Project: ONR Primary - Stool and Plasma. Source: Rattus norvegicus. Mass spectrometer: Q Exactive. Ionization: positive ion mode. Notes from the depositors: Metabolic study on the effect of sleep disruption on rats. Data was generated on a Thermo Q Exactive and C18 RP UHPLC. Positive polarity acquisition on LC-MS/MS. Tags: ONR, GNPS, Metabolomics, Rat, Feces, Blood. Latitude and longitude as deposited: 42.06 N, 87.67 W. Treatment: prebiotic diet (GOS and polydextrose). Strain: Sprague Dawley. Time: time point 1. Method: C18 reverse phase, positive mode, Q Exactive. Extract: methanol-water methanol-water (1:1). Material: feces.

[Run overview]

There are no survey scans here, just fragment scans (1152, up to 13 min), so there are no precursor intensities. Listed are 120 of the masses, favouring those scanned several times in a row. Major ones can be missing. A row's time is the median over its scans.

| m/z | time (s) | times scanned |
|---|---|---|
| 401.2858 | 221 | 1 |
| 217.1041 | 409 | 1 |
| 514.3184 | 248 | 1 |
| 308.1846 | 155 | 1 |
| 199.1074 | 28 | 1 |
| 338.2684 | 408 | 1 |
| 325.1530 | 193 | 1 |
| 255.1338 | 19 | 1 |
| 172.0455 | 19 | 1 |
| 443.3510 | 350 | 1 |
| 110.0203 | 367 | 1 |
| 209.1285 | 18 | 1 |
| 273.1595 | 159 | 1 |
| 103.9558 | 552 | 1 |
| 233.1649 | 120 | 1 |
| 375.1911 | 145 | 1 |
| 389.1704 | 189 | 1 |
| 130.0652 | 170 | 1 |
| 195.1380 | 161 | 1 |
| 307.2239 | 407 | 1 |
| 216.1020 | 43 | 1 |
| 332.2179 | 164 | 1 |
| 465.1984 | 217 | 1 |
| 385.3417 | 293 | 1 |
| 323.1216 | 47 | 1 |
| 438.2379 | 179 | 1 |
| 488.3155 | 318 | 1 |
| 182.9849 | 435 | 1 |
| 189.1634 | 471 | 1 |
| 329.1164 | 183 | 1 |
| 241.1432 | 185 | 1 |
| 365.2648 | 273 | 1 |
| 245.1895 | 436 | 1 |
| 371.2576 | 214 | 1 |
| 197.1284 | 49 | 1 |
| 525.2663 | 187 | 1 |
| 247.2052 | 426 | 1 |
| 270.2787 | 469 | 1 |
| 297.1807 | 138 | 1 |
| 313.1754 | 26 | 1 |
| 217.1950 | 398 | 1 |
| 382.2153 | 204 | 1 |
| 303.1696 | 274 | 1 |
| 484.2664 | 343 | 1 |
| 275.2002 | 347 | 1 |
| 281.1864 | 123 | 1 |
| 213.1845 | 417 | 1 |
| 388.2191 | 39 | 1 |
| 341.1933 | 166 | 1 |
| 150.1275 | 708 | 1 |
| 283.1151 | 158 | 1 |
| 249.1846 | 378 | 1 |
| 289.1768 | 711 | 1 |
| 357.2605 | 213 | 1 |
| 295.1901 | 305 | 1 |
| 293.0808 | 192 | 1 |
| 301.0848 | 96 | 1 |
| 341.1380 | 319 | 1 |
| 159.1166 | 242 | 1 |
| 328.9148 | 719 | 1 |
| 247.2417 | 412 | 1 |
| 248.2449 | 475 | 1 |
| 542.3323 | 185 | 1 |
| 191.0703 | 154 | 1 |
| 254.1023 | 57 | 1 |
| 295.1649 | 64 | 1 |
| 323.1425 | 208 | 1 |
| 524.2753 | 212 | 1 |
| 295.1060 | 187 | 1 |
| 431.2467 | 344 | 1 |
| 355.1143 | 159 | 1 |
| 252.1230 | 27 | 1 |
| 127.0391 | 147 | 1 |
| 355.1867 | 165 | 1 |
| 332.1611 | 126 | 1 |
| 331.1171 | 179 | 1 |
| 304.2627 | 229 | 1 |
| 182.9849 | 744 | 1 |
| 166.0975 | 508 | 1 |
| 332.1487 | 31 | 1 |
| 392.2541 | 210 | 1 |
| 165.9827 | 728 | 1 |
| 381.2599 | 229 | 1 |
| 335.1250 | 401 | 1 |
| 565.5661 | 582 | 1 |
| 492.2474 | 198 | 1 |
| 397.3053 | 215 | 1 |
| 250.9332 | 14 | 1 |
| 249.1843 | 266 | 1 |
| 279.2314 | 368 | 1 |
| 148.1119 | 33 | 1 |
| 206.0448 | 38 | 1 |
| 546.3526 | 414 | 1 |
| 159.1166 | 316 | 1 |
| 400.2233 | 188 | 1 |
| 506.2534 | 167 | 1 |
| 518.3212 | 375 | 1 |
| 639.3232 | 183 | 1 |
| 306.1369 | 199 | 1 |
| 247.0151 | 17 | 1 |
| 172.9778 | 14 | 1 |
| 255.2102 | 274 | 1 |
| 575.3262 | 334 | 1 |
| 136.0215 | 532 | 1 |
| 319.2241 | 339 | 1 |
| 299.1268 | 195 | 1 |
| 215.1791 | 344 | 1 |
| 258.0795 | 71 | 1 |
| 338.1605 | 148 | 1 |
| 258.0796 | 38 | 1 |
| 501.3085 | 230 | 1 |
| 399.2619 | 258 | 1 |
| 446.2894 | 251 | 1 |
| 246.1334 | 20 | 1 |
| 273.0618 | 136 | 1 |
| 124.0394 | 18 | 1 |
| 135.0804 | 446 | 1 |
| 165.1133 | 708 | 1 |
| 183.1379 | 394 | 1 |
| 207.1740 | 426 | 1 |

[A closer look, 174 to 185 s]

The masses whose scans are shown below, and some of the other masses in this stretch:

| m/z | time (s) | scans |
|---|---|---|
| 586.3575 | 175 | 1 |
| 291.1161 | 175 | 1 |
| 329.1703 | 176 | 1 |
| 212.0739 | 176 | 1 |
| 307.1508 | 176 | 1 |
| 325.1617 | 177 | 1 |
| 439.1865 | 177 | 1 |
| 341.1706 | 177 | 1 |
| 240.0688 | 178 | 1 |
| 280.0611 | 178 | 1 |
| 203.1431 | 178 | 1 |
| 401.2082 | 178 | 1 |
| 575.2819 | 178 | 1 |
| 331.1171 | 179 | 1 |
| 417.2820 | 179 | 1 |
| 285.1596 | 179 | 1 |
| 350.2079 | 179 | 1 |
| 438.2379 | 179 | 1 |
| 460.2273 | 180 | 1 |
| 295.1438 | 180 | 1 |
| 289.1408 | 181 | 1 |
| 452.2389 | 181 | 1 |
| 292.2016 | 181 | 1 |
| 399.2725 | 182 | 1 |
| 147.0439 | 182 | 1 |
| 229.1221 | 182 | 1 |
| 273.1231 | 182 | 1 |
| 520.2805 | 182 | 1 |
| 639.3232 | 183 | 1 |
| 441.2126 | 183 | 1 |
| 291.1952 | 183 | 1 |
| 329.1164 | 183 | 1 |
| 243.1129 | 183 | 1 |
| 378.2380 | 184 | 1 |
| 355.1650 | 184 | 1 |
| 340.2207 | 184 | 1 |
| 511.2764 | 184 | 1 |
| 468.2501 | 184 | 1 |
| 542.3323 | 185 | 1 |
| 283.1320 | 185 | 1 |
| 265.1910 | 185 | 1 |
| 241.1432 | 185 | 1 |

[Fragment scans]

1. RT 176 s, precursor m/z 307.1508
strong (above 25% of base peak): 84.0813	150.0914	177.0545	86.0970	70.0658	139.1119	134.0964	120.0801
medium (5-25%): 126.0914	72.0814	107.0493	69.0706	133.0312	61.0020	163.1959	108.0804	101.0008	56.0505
Fragments with one fitting formula: 139.1119 C9H15O+, 126.0914 C7H12NO+, 108.0804 C7H10N+, 107.0493 C7H7O+, 86.0970 C5H12N+, 84.0813 C5H10N+, 72.0814 C4H10N+, 70.0658 C4H8N+.

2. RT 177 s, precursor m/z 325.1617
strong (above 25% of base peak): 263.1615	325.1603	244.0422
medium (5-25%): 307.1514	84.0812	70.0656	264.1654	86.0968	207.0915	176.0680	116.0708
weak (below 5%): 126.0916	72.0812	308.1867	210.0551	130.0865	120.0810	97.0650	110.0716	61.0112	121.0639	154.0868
Neutral losses: H2O to 307.1514. Fragments with one fitting formula: 116.0708 C5H10NO2+, 86.0968 C5H12N+, 84.0812 C5H10N+, 70.0656 C4H8N+.

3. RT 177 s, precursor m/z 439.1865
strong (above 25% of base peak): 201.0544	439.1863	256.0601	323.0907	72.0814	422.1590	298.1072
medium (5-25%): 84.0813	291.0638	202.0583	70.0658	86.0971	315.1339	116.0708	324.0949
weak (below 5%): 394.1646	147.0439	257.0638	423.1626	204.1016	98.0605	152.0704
Likely formula C24H26N2O6 ([M+H]+, ion C24H27N2O6+). (p = 0.87).
Annotated peaks: 70.0658 = C4H8N+; 72.0814 = C4H10N+; 84.0813 = C5H10N+; 86.0971 = C5H12N+; 116.0708 = C5H10NO2+; 147.0439 = C9H7O2+; 201.0544 = C12H9O3+; 256.0601 = C14H10NO4+; 298.1072 = C17H16NO4+; 315.1339 = C17H19N2O4+; 323.0907 = C19H15O5+; 394.1646 = C23H24NO5+ (CH3NO lost); 422.1590 = C24H24NO6+ (NH3 lost); 439.1863 = precursor

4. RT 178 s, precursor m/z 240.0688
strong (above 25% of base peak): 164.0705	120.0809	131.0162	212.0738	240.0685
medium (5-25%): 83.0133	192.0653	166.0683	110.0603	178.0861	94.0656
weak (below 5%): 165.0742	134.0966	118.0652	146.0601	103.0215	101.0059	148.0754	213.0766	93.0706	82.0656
Ion formula probably C11H14NO3S+. (p = 0.58).
Annotated peaks: 83.0133 = C4H3O2+; 94.0656 = C6H8N+; 103.0215 = C4H7OS+; 110.0603 = C6H8NO+; 118.0652 = C8H8N+; 120.0809 = C8H10N+; 131.0162 = C5H7O2S+; 134.0966 = C9H12N+; 146.0601 = C9H8NO+ (C2H6O2S lost); 164.0705 = C9H10NO2+ (C2H4OS lost); 166.0683 = C9H12NS+ (C2H2O3 lost); 178.0861 = C10H12NO2+ (CH2OS lost); 192.0653 = C10H10NO3+ (CH4S lost); 212.0738 = C10H14NO2S+ (CO lost); 240.0685 = precursor
Candidates for C11H13NO3S [M+H]+, with the chance of each: CSCCC1C(=O)OCc2ccc(C=O)n21 (10%); not listed (90%)

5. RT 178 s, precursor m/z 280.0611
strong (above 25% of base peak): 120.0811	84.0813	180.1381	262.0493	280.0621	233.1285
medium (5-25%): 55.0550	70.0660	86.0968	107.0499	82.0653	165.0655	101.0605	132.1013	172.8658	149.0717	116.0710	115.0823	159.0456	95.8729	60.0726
Fragments with one fitting formula: 116.0710 C5H10NO2+, 86.0968 C5H12N+, 84.0813 C5H10N+, 82.0653 C5H8N+.

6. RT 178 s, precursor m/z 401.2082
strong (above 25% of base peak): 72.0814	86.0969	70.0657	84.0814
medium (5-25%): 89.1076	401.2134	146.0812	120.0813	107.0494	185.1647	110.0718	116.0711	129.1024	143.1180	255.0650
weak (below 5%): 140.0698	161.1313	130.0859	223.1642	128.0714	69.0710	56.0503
Ion formula probably C22H29N2O5+. A better scan would help confirm this. (p = 0.71).
Annotated peaks: 56.0503 = C3H6N+; 70.0657 = C4H8N+; 72.0814 = C4H10N+; 84.0814 = C5H10N+; 86.0969 = C5H12N+; 89.1076 = C4H13N2+; 107.0494 = C7H7O+; 116.0711 = C5H10NO2+; 120.0813 = C8H10N+; 128.0714 = C6H10NO2+; 129.1024 = C6H13N2O+; 130.0859 = C6H12NO2+; 140.0698 = C7H10NO2+; 143.1180 = C7H15N2O+; 146.0812 = C6H12NO3+; 185.1647 = C10H21N2O+; 255.0650 = C15H11O4+
Candidates for C22H28N2O5 [M+H]+, with the chance of each: O=C(CCc1ccc(O)cc1)NCCCCNC(=O)CCc1ccc(O)c(O)c1 (in silico) (14%); not listed (86%)

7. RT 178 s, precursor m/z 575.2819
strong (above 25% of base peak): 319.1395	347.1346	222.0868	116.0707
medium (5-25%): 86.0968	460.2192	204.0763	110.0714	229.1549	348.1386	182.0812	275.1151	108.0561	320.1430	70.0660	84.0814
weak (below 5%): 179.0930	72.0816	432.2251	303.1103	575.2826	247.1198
Ion formula probably C27H39N6O8+. This spectrum alone may not be enough to confirm it. (p = 0.61).
Annotated peaks: 70.0660 = C4H8N+; 84.0814 = C5H10N+; 86.0968 = C5H12N+; 108.0561 = C5H6N3+; 110.0714 = C5H8N3+; 116.0707 = C5H10NO2+; 179.0930 = C8H11N4O+; 182.0812 = C9H12NO3+; 204.0763 = C10H10N3O2+; 222.0868 = C10H12N3O3+; 229.1549 = C11H21N2O3+; 275.1151 = C13H15N4O3+; 347.1346 = C16H19N4O5+; 460.2192 = C22H30N5O6+; 575.2826 = precursor
Candidates for C27H38N6O8 [M+H]+, with the chance of each: O=C1CCC(C(=O)NCC(=O)N2CCCC2C(=O)N2CCCC2C(=O)N2CCCC2C(=O)N2CCCC2C(=O)O)N1 (in silico) (10%); not listed (90%)

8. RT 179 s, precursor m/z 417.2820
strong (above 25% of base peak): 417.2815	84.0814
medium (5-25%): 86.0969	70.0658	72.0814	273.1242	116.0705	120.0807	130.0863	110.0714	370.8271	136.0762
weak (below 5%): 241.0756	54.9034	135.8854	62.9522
Fragments with one fitting formula: 136.0762 C8H10NO+, 130.0863 C6H12NO2+, 120.0807 C8H10N+, 116.0705 C5H10NO2+, 110.0714 C5H8N3+, 86.0969 C5H12N+, 84.0814 C5H10N+, 72.0814 C4H10N+, 70.0658 C4H8N+. Tentative formulas, best first: C18H37N6O5+ 0.17.

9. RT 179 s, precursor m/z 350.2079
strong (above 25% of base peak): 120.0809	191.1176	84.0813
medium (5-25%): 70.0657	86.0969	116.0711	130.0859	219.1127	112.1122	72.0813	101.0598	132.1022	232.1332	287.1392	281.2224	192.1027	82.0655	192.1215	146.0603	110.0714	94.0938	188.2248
Likely formula C18H27N3O4 ([M+H]+, ion C18H28N3O4+). (p = 0.74).
Annotated peaks: 70.0657 = C4H8N+; 72.0813 = C4H10N+; 82.0655 = C5H8N+; 84.0813 = C5H10N+; 86.0969 = C5H12N+; 101.0598 = C5H9O2+; 110.0714 = C5H8N3+; 112.1122 = C7H14N+; 116.0711 = C5H10NO2+; 120.0809 = C8H10N+; 130.0859 = C6H12NO2+; 132.1022 = C6H14NO2+; 146.0603 = C9H8NO+; 191.1176 = C11H15N2O+; 192.1027 = C11H14NO2+; 219.1127 = C12H15N2O2+; 232.1332 = C14H18NO2+; 287.1392 = C16H19N2O3+
Candidates for C18H27N3O4 [M+H]+, with the chance of each: Ala-Phe-Leu, CC(C)CC(NC(=O)C(Cc1ccccc1)NC(=O)C(C)N)C(=O)O (18%); not listed (82%)

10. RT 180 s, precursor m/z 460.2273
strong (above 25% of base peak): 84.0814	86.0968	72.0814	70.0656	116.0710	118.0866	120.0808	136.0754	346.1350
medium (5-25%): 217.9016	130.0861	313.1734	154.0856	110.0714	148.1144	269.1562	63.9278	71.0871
Fragments with one fitting formula: 130.0861 C6H12NO2+, 120.0808 C8H10N+, 118.0866 C5H12NO2+, 116.0710 C5H10NO2+, 110.0714 C5H8N3+, 86.0968 C5H12N+, 84.0814 C5H10N+, 72.0814 C4H10N+, 70.0656 C4H8N+.

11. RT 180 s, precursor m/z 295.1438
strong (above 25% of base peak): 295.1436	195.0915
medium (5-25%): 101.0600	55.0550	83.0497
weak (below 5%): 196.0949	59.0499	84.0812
Tentatively 5-(2-phenylbenzimidazol-1-yl)pentanoic acid, O=C(O)CCCCn1c(-c2ccccc2)nc2ccccc21 (C18H18N2O2, [M+H]+). (p = 0.62).
Annotated peaks: 55.0550 = C4H7+; 83.0497 = C5H7O+; 101.0600 = C5H9O2+; 195.0915 = C13H11N2+; 295.1436 = precursor
Candidates for C18H18N2O2 [M+H]+, with the chance of each: 5-(2-phenylbenzimidazol-1-yl)pentanoic acid, O=C(O)CCCCn1c(-c2ccccc2)nc2ccccc21 (62%); 5-(acridin-9-ylamino)pentanoic acid, O=C(O)CCCCNc1c2ccccc2nc2ccccc12 (3%); not listed (35%)

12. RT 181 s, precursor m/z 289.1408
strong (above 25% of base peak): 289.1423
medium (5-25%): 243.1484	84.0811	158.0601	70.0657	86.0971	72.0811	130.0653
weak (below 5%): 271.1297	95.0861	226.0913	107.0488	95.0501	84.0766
Fragments with one fitting formula: 130.0653 C9H8N+, 95.0861 C7H11+, 86.0971 C5H12N+, 84.0811 C5H10N+, 72.0811 C4H10N+, 70.0657 C4H8N+.

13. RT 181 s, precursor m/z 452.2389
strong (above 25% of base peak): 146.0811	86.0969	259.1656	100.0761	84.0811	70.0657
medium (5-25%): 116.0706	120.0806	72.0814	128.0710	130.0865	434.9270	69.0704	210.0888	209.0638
Likely formula C22H33N3O7 ([M+H]+, ion C22H34N3O7+). (p = 0.87). Class: Carboxylic acids and derivatives.
Annotated peaks: 69.0704 = C5H9+; 70.0657 = C4H8N+; 72.0814 = C4H10N+; 84.0811 = C5H10N+; 86.0969 = C5H12N+; 100.0761 = C5H10NO+; 116.0706 = C5H10NO2+; 120.0806 = C8H10N+; 128.0710 = C6H10NO2+; 130.0865 = C6H12NO2+; 146.0811 = C6H12NO3+; 259.1656 = C12H23N2O4+

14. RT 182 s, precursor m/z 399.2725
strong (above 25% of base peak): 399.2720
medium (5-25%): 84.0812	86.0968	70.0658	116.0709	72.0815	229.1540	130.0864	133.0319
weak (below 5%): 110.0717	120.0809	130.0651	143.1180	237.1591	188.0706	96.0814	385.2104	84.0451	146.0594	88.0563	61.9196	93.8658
Fragments with one fitting formula: 143.1180 C7H15N2O+, 130.0864 C6H12NO2+, 130.0651 C9H8N+, 120.0809 C8H10N+, 116.0709 C5H10NO2+, 110.0717 C5H8N3+, 96.0814 C6H10N+, 86.0968 C5H12N+, 84.0812 C5H10N+, 84.0451 C4H6NO+, 70.0658 C4H8N+.

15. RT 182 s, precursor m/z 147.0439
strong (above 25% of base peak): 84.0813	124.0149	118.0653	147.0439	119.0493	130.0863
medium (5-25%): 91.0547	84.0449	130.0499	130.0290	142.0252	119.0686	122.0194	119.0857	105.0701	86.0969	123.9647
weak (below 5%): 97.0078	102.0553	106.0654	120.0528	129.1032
Neutral losses: CO to 119.0493. Fragments with one fitting formula: 91.0547 C7H7+, 84.0813 C5H10N+, 84.0449 C4H6NO+.

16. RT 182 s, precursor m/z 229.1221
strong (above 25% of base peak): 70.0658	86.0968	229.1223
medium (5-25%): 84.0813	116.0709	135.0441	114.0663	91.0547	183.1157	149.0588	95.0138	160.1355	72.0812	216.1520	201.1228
Fragments with one fitting formula: 91.0547 C7H7+, 86.0968 C5H12N+, 84.0813 C5H10N+, 72.0812 C4H10N+, 70.0658 C4H8N+.

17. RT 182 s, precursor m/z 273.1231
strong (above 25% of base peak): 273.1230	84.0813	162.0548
Ion formula probably C15H17N2O3+. (p = 0.64).
Annotated peaks: 84.0813 = C5H10N+; 162.0548 = C9H8NO2+; 273.1230 = precursor

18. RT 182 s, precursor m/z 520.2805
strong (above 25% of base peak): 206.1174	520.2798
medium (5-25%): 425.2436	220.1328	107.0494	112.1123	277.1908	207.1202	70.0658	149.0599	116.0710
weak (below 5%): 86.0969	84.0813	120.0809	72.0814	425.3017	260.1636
Likely formula C22H41N5O7S ([M+H]+, ion C22H42N5O7S+). (p = 0.88). Class: Polypeptides. A better scan would help confirm this.
Annotated peaks: 70.0658 = C4H8N+; 84.0813 = C5H10N+; 86.0969 = C5H12N+; 107.0494 = C7H7O+; 112.1123 = C7H14N+; 116.0710 = C5H10NO2+; 149.0599 = C9H9O2+; 206.1174 = C12H16NO2+; 220.1328 = C13H18NO2+; 277.1908 = C16H25N2O2+; 425.2436 = C17H37N4O6S+ (C5H5NO lost); 520.2798 = precursor

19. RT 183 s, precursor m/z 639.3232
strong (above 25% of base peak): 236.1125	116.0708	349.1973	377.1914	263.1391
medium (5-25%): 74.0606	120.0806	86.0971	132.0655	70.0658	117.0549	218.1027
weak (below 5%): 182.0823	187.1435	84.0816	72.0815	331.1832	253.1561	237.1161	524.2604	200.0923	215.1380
Likely formula C30H46N4O11 ([M+H]+, ion C30H47N4O11+). (p = 0.90). Class: Carboxylic acids and derivatives.
Annotated peaks: 70.0658 = C4H8N+; 72.0815 = C4H10N+; 74.0606 = C3H8NO+; 84.0816 = C5H10N+; 86.0971 = C5H12N+; 116.0708 = C5H10NO2+; 117.0549 = C5H9O3+; 120.0806 = C8H10N+; 132.0655 = C5H10NO3+; 182.0823 = C9H12NO3+; 187.1435 = C9H19N2O2+; 218.1027 = C9H16NO5+; 236.1125 = C9H18NO6+; 263.1391 = C14H19N2O3+; 349.1973 = C15H29N2O7+; 377.1914 = C16H29N2O8+
Candidates for C30H46N4O11 [M+H]+, with the chance of each: CCC(C)C(NC(=O)C(NCC(=O)C(O)C(O)C(O)CO)C(C)O)C(=O)NC(Cc1ccccc1)C(=O)N1CCCC1C(=O)O (in silico) (12%); CC(C)CC(NC(=O)C(NCC(=O)C(O)C(O)C(O)CO)C(C)O)C(=O)NC(Cc1ccccc1)C(=O)N1CCCC1C(=O)O (in silico) (8%); not listed (80%)

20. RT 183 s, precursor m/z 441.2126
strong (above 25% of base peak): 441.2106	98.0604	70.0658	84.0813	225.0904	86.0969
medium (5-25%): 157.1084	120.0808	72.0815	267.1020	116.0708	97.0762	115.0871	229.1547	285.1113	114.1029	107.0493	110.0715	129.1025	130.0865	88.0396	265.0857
Fragments with one fitting formula: 157.1084 C6H13N4O+, 130.0865 C6H12NO2+, 129.1025 C6H13N2O+, 120.0808 C8H10N+, 116.0708 C5H10NO2+, 115.0871 C5H11N2O+, 114.1029 C5H12N3+, 110.0715 C5H8N3+, 107.0493 C7H7O+, 98.0604 C5H8NO+, 97.0762 C5H9N2+, 88.0396 C3H6NO2+, 86.0969 C5H12N+, 84.0813 C5H10N+.

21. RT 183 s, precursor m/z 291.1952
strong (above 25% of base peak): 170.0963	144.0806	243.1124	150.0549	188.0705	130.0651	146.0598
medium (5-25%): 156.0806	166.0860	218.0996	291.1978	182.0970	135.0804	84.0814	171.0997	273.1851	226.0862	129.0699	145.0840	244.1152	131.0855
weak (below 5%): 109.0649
The ion is C18H27O3+. A better scan would help confirm this. Much of the strong signal is not assigned to this ion.

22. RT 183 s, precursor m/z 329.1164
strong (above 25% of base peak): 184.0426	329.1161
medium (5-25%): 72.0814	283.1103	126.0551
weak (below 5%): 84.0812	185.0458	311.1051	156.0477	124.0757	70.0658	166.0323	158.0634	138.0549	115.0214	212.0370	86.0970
Ion formula probably C14H21N2O5S+. (p = 0.62).
Annotated peaks: 72.0814 = C4H10N+; 84.0812 = C5H10N+; 126.0551 = C6H8NO2+; 184.0426 = C8H10NO2S+; 329.1161 = precursor

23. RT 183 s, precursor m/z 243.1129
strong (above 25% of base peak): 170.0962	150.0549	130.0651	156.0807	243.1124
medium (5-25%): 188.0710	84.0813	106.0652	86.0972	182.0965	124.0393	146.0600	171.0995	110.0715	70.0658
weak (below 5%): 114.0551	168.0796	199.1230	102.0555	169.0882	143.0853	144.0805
Ion formula probably C14H15N2O2+. (p = 0.53).
Annotated peaks: 70.0658 = C4H8N+; 84.0813 = C5H10N+; 102.0555 = C4H8NO2+; 106.0652 = C7H8N+; 114.0551 = C5H8NO2+; 124.0393 = C6H6NO2+; 130.0651 = C9H8N+; 143.0853 = C11H11+; 144.0805 = C10H10N+ (C4H5NO2 lost); 146.0600 = C9H8NO+ (C5H7NO lost); 150.0549 = C8H8NO2+ (C6H7N lost); 156.0807 = C11H10N+ (C3H5NO2 lost); 170.0962 = C12H12N+ (C2H3NO2 lost); 182.0965 = C13H12N+ (CH3NO2 lost); 188.0710 = C11H10NO2+ (C3H5N lost); 199.1230 = C13H15N2+ (CO2 lost); 243.1124 = precursor
Candidates for C14H14N2O2 [M+H]+, with the chance of each: C=CC1NC(C(=O)O)Cc2c1[nH]c1ccccc21 (in silico) (13%); not listed (87%)

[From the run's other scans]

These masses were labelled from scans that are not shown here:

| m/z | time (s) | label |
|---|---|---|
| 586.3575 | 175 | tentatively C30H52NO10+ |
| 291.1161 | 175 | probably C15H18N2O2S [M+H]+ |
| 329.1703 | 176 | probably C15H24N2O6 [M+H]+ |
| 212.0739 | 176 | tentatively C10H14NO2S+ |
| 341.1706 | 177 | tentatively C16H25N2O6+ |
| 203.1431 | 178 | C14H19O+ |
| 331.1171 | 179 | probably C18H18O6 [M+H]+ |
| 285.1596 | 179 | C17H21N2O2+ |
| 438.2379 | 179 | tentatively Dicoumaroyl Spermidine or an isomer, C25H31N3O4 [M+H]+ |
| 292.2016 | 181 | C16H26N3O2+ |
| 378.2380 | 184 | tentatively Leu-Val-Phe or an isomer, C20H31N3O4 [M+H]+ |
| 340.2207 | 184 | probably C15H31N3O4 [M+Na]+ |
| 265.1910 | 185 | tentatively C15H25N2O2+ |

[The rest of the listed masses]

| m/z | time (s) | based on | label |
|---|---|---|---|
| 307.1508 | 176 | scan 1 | unassigned |
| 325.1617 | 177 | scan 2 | unassigned |
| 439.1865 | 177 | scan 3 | probably C24H26N2O6 [M+H]+ |
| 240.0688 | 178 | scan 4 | tentatively C11H14NO3S+ |
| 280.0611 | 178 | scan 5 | unassigned |
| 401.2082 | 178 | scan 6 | tentatively C22H29N2O5+ |
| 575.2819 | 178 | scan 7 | tentatively C27H39N6O8+ |
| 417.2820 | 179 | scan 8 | unassigned |
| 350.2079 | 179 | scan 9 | probably C18H27N3O4 [M+H]+ |
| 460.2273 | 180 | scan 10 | unassigned |
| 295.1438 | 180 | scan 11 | tentatively 5-(2-phenylbenzimidazol-1-yl)pentanoic acid, C18H18N2O2 [M+H]+ |
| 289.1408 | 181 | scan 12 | unassigned |
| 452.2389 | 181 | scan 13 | probably C22H33N3O7 [M+H]+ |
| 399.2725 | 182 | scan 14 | unassigned |
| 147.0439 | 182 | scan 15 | unassigned |
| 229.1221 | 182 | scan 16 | unassigned |
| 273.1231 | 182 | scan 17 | tentatively C15H17N2O3+ |
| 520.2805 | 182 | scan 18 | probably C22H41N5O7S [M+H]+ |
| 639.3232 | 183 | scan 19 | probably C30H46N4O11 [M+H]+ |
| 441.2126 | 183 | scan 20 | unassigned |
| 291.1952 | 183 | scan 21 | probably C18H27O3+ (the spectrum may be mixed) |
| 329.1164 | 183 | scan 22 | tentatively C14H21N2O5S+ |
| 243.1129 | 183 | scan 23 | tentatively C14H15N2O2+ |
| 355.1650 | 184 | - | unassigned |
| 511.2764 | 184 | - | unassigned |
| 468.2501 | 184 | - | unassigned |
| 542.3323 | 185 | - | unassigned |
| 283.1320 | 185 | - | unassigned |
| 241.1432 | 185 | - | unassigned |